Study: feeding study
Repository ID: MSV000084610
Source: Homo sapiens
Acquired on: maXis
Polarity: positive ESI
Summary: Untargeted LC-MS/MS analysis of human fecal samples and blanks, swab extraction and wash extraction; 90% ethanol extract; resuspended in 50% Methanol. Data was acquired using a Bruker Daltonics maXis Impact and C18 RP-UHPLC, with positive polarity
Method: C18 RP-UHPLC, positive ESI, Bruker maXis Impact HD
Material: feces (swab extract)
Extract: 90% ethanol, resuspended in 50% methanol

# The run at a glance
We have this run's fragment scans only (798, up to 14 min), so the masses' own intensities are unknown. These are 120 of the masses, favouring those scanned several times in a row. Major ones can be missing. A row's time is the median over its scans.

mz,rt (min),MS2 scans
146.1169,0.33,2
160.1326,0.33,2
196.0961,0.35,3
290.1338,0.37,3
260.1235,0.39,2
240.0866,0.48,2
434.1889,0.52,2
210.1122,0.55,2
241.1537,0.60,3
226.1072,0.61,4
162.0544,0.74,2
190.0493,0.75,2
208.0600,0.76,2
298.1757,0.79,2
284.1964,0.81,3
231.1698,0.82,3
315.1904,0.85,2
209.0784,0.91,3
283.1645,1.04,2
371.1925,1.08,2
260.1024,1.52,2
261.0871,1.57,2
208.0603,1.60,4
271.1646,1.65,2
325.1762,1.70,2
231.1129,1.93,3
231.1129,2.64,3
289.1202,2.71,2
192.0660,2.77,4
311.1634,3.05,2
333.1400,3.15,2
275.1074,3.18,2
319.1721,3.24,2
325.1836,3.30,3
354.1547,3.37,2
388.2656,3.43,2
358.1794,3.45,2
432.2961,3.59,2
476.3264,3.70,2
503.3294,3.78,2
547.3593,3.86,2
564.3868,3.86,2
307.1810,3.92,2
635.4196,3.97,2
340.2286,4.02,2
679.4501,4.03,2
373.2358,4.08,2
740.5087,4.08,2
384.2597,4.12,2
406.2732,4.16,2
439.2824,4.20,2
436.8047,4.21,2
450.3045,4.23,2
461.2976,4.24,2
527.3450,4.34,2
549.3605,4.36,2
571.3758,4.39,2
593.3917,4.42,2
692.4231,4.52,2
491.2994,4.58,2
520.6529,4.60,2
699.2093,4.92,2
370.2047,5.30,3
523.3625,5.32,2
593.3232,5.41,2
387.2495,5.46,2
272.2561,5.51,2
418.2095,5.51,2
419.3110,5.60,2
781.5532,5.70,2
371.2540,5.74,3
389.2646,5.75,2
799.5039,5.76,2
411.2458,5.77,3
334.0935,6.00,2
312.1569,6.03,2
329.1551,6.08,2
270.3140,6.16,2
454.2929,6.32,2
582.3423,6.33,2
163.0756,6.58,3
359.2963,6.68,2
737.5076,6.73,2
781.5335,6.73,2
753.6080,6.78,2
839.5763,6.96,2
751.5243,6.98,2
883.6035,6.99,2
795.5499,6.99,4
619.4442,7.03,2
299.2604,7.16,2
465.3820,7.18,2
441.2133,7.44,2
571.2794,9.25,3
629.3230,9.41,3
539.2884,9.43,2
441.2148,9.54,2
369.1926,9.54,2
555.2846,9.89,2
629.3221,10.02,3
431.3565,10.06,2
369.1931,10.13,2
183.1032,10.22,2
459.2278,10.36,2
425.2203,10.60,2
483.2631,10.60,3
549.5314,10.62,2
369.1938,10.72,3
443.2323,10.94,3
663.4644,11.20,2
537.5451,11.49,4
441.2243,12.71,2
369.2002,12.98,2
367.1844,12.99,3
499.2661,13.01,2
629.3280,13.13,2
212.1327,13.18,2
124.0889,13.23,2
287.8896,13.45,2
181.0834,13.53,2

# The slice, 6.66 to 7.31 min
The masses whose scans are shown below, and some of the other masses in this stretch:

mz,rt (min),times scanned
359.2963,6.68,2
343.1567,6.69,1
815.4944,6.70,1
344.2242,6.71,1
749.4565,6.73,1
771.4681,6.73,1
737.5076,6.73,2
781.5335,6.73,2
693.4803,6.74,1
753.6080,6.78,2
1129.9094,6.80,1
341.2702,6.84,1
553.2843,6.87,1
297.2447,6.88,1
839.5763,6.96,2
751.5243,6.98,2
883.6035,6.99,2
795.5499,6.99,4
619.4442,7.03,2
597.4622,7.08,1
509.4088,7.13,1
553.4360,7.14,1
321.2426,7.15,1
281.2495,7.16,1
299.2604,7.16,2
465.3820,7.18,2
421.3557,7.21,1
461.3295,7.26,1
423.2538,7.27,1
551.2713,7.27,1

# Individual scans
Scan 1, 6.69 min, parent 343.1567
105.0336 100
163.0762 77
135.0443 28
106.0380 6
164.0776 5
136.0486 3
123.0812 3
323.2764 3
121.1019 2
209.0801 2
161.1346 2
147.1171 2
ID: [M+H]+ of C20H22O5; best candidate, uncertain: Di(propylene glycol) dibenzoate, CC(COCC(C)OC(=O)c1ccccc1)OC(=O)c1ccccc1. Estimated probability 0.58. Likely class: Benzene and substituted derivatives.
Candidates for C20H22O5 [M+H]+, with the chance of each: Di(propylene glycol) dibenzoate, CC(COCC(C)OC(=O)c1ccccc1)OC(=O)c1ccccc1 0.58; 2-(2-benzoyloxypropoxy)propyl benzoate, CC(COC(=O)c1ccccc1)OCC(C)OC(=O)c1ccccc1 0.11; 3-(3-benzoyloxypropoxy)propyl benzoate, O=C(OCCCOCCCOC(=O)c1ccccc1)c1ccccc1 0.10; 2-(1-benzoyloxypropan-2-yloxy)propyl benzoate, CC(COC(=O)c1ccccc1)OC(C)COC(=O)c1ccccc1 0.09; something else 0.12
Assigned peaks: 105.0336 C7H5O+; 135.0443 C8H7O2+; 163.0762 C10H11O2+

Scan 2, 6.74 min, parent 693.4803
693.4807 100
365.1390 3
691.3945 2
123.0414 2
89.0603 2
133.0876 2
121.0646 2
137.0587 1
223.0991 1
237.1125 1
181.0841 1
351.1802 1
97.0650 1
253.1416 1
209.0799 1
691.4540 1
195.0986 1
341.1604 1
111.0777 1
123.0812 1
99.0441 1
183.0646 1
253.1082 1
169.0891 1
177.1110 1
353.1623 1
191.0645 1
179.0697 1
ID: Low-mass fragments fit 89.0603 C4H9O2+. Commonly read as 89.0603 (polyethylene glycol unit), though other structures fit.

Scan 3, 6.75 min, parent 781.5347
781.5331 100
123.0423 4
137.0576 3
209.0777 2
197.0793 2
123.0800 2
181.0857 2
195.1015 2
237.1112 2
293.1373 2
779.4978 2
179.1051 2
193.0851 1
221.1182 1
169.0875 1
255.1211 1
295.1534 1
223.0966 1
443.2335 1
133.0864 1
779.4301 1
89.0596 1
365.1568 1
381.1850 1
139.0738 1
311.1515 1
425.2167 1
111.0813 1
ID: Low-mass fragments fit 89.0596 C4H9O2+. Commonly read as 89.0596 (polyethylene glycol unit), though other structures fit.

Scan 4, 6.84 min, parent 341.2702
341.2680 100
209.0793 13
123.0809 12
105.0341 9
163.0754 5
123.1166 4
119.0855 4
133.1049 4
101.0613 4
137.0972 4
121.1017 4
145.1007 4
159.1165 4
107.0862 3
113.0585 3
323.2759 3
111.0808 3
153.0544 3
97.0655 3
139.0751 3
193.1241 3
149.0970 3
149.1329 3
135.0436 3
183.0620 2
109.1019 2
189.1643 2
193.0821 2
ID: Ion formula probably C20H37O4+. This spectrum alone may not be enough to confirm it. Estimated probability 0.61.
Assigned peaks: 97.0655 C6H9O+; 101.0613 C5H9O2+; 105.0341 C7H5O+; 107.0862 C8H11+; 109.1019 C8H13+; 111.0808 C7H11O+; 113.0585 C6H9O2+; 119.0855 C9H11+; 121.1017 C9H13+; 123.1166 C9H15+; 135.0436 C8H7O2+; 137.0972 C9H13O+; 139.0751 C8H11O2+; 145.1007 C11H13+; 149.0970 C10H13O+; 149.1329 C11H17+; 153.0544 C8H9O3+; 159.1165 C12H15+; 163.0754 C10H11O2+; 341.2680 precursor

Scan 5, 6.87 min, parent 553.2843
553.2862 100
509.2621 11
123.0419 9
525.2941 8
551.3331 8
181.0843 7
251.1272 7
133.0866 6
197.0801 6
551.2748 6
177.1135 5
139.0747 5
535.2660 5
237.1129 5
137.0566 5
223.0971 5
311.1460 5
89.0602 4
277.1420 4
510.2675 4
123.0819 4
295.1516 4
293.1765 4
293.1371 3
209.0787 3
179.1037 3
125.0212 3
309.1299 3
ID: Low-mass fragments fit 89.0602 C4H9O2+. Commonly read as 89.0602 (polyethylene glycol unit), though other structures fit.

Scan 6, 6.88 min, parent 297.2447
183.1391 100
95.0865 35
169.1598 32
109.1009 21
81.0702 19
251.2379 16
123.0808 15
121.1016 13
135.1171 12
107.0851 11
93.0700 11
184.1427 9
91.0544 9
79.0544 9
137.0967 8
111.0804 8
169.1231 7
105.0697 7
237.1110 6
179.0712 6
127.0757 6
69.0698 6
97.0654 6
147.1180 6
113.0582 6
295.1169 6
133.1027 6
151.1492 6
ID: Ion formula probably C18H33O3+. Estimated probability 0.80.
Assigned peaks: 69.0698 C5H9+; 79.0544 C6H7+; 81.0702 C6H9+; 91.0544 C7H7+; 93.0700 C7H9+; 95.0865 C7H11+; 97.0654 C6H9O+; 105.0697 C8H9+; 107.0851 C8H11+; 109.1009 C8H13+; 111.0804 C7H11O+; 113.0582 C6H9O2+; 121.1016 C9H13+; 127.0757 C7H11O2+; 133.1027 C10H13+; 135.1171 C10H15+; 137.0967 C9H13O+; 147.1180 C11H15+; 151.1492 C11H19+; 169.1231 C10H17O2+; 169.1598 C11H21O+; 183.1391 C11H19O2+; 251.2379 C17H31O+ (loss of CH2O2)

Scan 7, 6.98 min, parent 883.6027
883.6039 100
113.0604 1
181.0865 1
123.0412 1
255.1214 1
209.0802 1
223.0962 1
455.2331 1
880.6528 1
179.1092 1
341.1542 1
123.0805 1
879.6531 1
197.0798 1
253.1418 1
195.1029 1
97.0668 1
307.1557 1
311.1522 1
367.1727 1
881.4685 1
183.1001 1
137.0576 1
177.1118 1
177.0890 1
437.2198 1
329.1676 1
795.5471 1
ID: Ion formula probably C54H84NaO8+. This ion alone may not settle the call. Estimated probability 0.61.
Assigned peaks: 113.0604 C6H9O2+; 123.0412 C5H8NaO2+; 137.0576 C6H10NaO2+; 177.0890 C9H14NaO2+; 181.0865 C10H13O3+; 195.1029 C11H15O3+; 307.1557 C17H23O5+; 311.1522 C16H23O6+; 795.5471 C50H76NaO6+ (loss of C4H8O2); 883.6039 precursor

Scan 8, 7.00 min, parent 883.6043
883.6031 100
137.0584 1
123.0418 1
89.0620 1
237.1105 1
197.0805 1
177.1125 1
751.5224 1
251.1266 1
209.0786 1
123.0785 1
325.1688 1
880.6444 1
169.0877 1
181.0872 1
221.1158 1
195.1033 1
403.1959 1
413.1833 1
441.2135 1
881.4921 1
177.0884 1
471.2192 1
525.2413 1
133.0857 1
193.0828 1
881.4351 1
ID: Ion formula probably C54H84NaO8+. This ion alone may not settle the call. Estimated probability 0.63.
Assigned peaks: 123.0418 C5H8NaO2+; 169.0877 C9H13O3+; 177.0884 C9H14NaO2+; 181.0872 C10H13O3+; 193.0828 C9H14NaO3+; 195.1033 C11H15O3+; 525.2413 C28H38NaO8+; 883.6031 precursor

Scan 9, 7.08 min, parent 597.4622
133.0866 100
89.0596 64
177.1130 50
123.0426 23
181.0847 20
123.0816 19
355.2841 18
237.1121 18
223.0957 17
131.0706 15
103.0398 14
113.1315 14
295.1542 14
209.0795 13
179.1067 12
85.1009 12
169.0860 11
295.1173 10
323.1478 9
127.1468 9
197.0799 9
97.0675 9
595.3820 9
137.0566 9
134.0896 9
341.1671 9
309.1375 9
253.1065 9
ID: Formula candidates: C31H65O10+, score 0.16. Low-mass fragments fit 127.1468 C9H19+, 113.1315 C8H17+, 89.0596 C4H9O2+, 85.1009 C6H13+. Commonly read as 89.0596 (polyethylene glycol unit), though other structures fit.

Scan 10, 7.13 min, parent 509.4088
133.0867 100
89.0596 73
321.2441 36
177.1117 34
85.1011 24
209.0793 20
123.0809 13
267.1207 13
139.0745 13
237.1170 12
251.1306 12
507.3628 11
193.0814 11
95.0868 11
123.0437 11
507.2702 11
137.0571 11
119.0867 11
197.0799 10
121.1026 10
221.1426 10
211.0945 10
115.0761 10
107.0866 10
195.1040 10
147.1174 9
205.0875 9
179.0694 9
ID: C27H57O8+; most likely C27H56O8 as [M+H]+. No structure assigned. This scan alone may not settle the call. Estimated probability 0.74.
Candidates for C27H56O8 [M+H]+, with the chance of each: CCCCCCCCCCCCCOCCOCCOCCOCCOCCOCCOCCO 0.09; CC(C)CCCCCCCCCCOCCOCCOCCOCCOCCOCCOCCO 0.07; something else 0.84
Assigned peaks: 85.1011 C6H13+; 95.0868 C7H11+; 107.0866 C8H11+; 115.0761 C6H11O2+; 119.0867 C9H11+; 121.1026 C9H13+; 123.0437 C7H7O2+; 139.0745 C8H11O2+; 147.1174 C11H15+; 179.0694 C10H11O3+; 197.0799 C10H13O4+; 211.0945 C11H15O4+

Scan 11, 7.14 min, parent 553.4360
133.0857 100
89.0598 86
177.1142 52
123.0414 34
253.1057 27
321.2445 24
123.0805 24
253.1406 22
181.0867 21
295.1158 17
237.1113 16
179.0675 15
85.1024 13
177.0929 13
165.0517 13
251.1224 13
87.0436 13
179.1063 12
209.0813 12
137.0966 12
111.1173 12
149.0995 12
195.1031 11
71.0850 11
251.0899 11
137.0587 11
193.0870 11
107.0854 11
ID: C29H61O9+; most likely C29H60O9 as [M+H]+. No structure assigned. Estimated probability 0.80. Likely class: Organooxygen compounds. This scan alone may not settle the call.
Candidates for C29H60O9 [M+H]+, with the chance of each: CCCCCCCCCCCCCOCCOCCOCCOCCOCCOCCOCCOCCO 0.20; something else 0.80
Assigned peaks: 71.0850 C5H11+; 85.1024 C6H13+; 87.0436 C4H7O2+; 89.0598 C4H9O2+; 107.0854 C8H11+; 111.1173 C8H15+; 133.0857 C6H13O3+; 137.0587 C8H9O2+; 137.0966 C9H13O+; 177.0929 C11H13O2+; 179.1063 C11H15O2+; 181.0867 C10H13O3+; 193.0870 C11H13O3+; 195.1031 C11H15O3+; 209.0813 C11H13O4+; 237.1113 C13H17O4+

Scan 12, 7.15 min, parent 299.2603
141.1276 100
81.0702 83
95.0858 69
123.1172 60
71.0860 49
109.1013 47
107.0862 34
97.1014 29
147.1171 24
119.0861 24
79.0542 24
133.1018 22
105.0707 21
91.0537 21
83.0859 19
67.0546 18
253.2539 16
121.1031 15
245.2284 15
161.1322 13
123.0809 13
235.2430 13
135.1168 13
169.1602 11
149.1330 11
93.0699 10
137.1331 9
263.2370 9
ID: [M+H]+ of C18H34O3; best candidate, uncertain: 10-Oxooctadecanoic acid, CCCCCCCCC(=O)CCCCCCCCC(=O)O. Estimated probability 0.65. Likely class: Fatty Acyls.
Candidates for C18H34O3 [M+H]+, with the chance of each: 10-Oxooctadecanoic acid, CCCCCCCCC(=O)CCCCCCCCC(=O)O 0.65; something else 0.35
Assigned peaks: 67.0546 C5H7+; 71.0860 C5H11+; 79.0542 C6H7+; 81.0702 C6H9+; 83.0859 C6H11+; 91.0537 C7H7+; 93.0699 C7H9+; 95.0858 C7H11+; 97.1014 C7H13+; 105.0707 C8H9+; 107.0862 C8H11+; 109.1013 C8H13+; 119.0861 C9H11+; 123.1172 C9H15+; 133.1018 C10H13+; 135.1168 C10H15+; 137.1331 C10H17+; 141.1276 C9H17O+; 147.1171 C11H15+; 149.1330 C11H17+; 161.1322 C12H17+; 169.1602 C11H21O+; 235.2430 C17H31+ (loss of CH2O2 + H2O); 245.2284 C18H29+ (loss of 3 H2O); 253.2539 C17H33O+ (loss of CH2O2); 263.2370 C18H31O+ (loss of 2 H2O)

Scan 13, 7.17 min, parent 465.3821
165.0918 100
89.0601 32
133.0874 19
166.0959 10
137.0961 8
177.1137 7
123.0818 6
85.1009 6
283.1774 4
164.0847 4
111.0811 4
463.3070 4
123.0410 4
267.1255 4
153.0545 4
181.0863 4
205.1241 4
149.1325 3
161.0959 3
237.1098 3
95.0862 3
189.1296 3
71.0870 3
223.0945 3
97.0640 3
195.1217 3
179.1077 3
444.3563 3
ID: Ion formula probably C25H53O7+. This scan alone may not settle the call. Estimated probability 0.72.
Candidates for C25H52O7 [M+H]+, with the chance of each: CCCCCCCCCCCCCOCCOCCOCCOCCOCCOCCO 0.31; CC(C)CCCCCCCCCCOCCOCCOCCOCCOCCOCCO 0.03; something else 0.66
Assigned peaks: 85.1009 C6H13+; 111.0811 C7H11O+; 137.0961 C9H13O+; 165.0918 C10H13O2+; 283.1774 C12H27O7+

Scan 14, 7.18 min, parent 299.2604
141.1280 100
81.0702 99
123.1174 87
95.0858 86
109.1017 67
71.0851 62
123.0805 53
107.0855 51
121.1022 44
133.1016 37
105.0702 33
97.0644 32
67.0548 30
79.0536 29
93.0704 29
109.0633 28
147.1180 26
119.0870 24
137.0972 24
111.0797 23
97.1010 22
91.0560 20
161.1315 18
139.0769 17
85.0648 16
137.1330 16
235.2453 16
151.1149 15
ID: [M+H]+ of C18H34O3; best candidate, uncertain: 10-Oxooctadecanoic acid, CCCCCCCCC(=O)CCCCCCCCC(=O)O. Estimated probability 0.63. Likely class: Fatty Acyls.
Candidates for C18H34O3 [M+H]+, with the chance of each: 10-Oxooctadecanoic acid, CCCCCCCCC(=O)CCCCCCCCC(=O)O 0.63; something else 0.37
Assigned peaks: 67.0548 C5H7+; 71.0851 C5H11+; 79.0536 C6H7+; 81.0702 C6H9+; 85.0648 C5H9O+; 93.0704 C7H9+; 95.0858 C7H11+; 97.0644 C6H9O+; 97.1010 C7H13+; 105.0702 C8H9+; 107.0855 C8H11+; 109.0633 C7H9O+; 109.1017 C8H13+; 111.0797 C7H11O+; 119.0870 C9H11+; 121.1022 C9H13+; 123.1174 C9H15+; 133.1016 C10H13+; 137.0972 C9H13O+; 137.1330 C10H17+; 139.0769 C8H11O2+; 141.1280 C9H17O+; 147.1180 C11H15+; 161.1315 C12H17+

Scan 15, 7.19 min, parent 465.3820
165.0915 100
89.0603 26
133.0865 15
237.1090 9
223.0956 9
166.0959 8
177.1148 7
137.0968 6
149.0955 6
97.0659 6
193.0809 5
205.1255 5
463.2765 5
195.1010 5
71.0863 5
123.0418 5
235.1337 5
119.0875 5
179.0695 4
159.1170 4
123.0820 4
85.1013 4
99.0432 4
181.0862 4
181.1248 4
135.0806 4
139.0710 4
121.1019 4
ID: Ion formula probably C25H53O7+. This spectrum alone may not be enough to confirm it. Estimated probability 0.58.
Candidates for C25H52O7 [M+H]+, with the chance of each: CCCCCCCCCCCCCOCCOCCOCCOCCOCCOCCO 0.18; CC(C)CCCCCCCCCCOCCOCCOCCOCCOCCOCCO 0.03; something else 0.79
Assigned peaks: 71.0863 C5H11+; 85.1013 C6H13+; 97.0659 C6H9O+; 99.0432 C5H7O2+; 137.0968 C9H13O+; 149.0955 C10H13O+; 159.1170 C12H15+; 165.0915 C10H13O2+; 195.1010 C11H15O3+

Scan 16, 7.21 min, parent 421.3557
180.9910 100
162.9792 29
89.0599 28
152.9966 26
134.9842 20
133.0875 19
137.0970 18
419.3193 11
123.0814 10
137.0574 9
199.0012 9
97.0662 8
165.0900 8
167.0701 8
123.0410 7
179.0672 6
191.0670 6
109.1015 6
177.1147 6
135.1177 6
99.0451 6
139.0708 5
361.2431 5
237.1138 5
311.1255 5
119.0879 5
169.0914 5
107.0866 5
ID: Ion formula probably C23H49O6+. This scan alone may not settle the call. Much of the strong signal is not assigned to this ion.

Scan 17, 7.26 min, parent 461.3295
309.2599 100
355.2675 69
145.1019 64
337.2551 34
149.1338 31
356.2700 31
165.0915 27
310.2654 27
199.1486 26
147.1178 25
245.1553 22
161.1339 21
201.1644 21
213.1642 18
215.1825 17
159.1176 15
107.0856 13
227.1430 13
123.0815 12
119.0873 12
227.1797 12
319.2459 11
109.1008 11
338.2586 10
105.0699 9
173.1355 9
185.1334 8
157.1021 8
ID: Low-mass fragments fit 159.1176 C12H15+, 149.1338 C11H17+, 145.1019 C11H13+.

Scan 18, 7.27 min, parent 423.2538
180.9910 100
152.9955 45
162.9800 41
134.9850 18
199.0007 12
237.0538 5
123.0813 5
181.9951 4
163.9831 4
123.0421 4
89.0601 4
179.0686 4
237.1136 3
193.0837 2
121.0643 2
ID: C20H40O7P+; most likely C20H39O7P as [M+H]+. No structure assigned. This scan alone may not settle the call. Estimated probability 0.78.
Candidates for C20H39O7P [M+H]+, with the chance of each: dibutyl 2-dibutoxyphosphorylbutanedioate, CCCCOC(=O)CC(C(=O)OCCCC)P(=O)(OCCCC)OCCCC 0.45; something else 0.55
Assigned peaks: 134.9850 C3H4O4P+; 152.9955 C3H6O5P+; 162.9800 C4H4O5P+; 180.9910 C4H6O6P+; 237.0538 C8H14O6P+

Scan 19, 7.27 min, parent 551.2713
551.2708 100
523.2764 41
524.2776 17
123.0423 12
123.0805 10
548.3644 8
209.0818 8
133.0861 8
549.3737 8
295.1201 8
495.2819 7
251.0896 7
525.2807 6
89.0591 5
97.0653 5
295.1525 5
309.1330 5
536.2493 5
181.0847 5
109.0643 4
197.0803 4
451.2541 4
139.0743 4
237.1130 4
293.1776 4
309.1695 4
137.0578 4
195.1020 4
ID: Losses from the precursor: CO to 523.2764. Low-mass fragments fit 89.0591 C4H9O2+.

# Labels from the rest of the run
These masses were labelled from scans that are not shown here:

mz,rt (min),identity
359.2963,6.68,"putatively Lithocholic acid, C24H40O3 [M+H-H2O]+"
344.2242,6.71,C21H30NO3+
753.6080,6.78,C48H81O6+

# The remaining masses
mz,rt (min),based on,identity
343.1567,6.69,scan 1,"tentatively Di(propylene glycol) dibenzoate, C20H22O5 [M+H]+, usually a lab contaminant"
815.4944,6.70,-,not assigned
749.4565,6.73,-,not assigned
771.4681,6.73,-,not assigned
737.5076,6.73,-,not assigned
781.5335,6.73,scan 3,not assigned
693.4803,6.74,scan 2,not assigned
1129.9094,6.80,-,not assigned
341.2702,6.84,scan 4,tentatively C20H37O4+
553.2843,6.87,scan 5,not assigned
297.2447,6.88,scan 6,tentatively C18H33O3+
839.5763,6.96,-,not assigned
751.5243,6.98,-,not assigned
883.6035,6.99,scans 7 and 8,tentatively C54H84NaO8+
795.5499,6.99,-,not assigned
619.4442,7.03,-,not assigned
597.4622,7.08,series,"probably an ethoxylated polymer, in a series 44.026 Da apart in neutral mass"
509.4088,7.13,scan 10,"probably C27H56O8 [M+H]+, in a PEG-type series, so probably a contaminant"
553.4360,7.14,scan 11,"probably C29H60O9 [M+H]+, in a PEG-type series, so probably a contaminant"
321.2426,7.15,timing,probably [M+Na]+ of the molecule that gives 299.2604 (tentatively 10-Oxooctadecanoic acid)
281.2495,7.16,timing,probably [M+H-H2O]+ of the molecule that gives 299.2604 (tentatively 10-Oxooctadecanoic acid)
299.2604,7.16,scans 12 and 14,"tentatively 10-Oxooctadecanoic acid, C18H34O3 [M+H]+"
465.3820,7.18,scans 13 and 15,"tentatively C25H53O7+, in a PEG-type series, so probably a contaminant"
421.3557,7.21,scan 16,"tentatively C23H49O6+ (the spectrum may be mixed), in a PEG-type series, so probably a contaminant"
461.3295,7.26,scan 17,not assigned
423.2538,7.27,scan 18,probably C20H39O7P [M+H]+
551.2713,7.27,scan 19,not assigned

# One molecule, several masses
- At 7.16 min, 3 masses probably come from one molecule, tentatively 10-Oxooctadecanoic acid (C18H34O3): 299.2604 [M+H]+, 321.2426 [M+Na]+ and 281.2495 [M+H-H2O]+.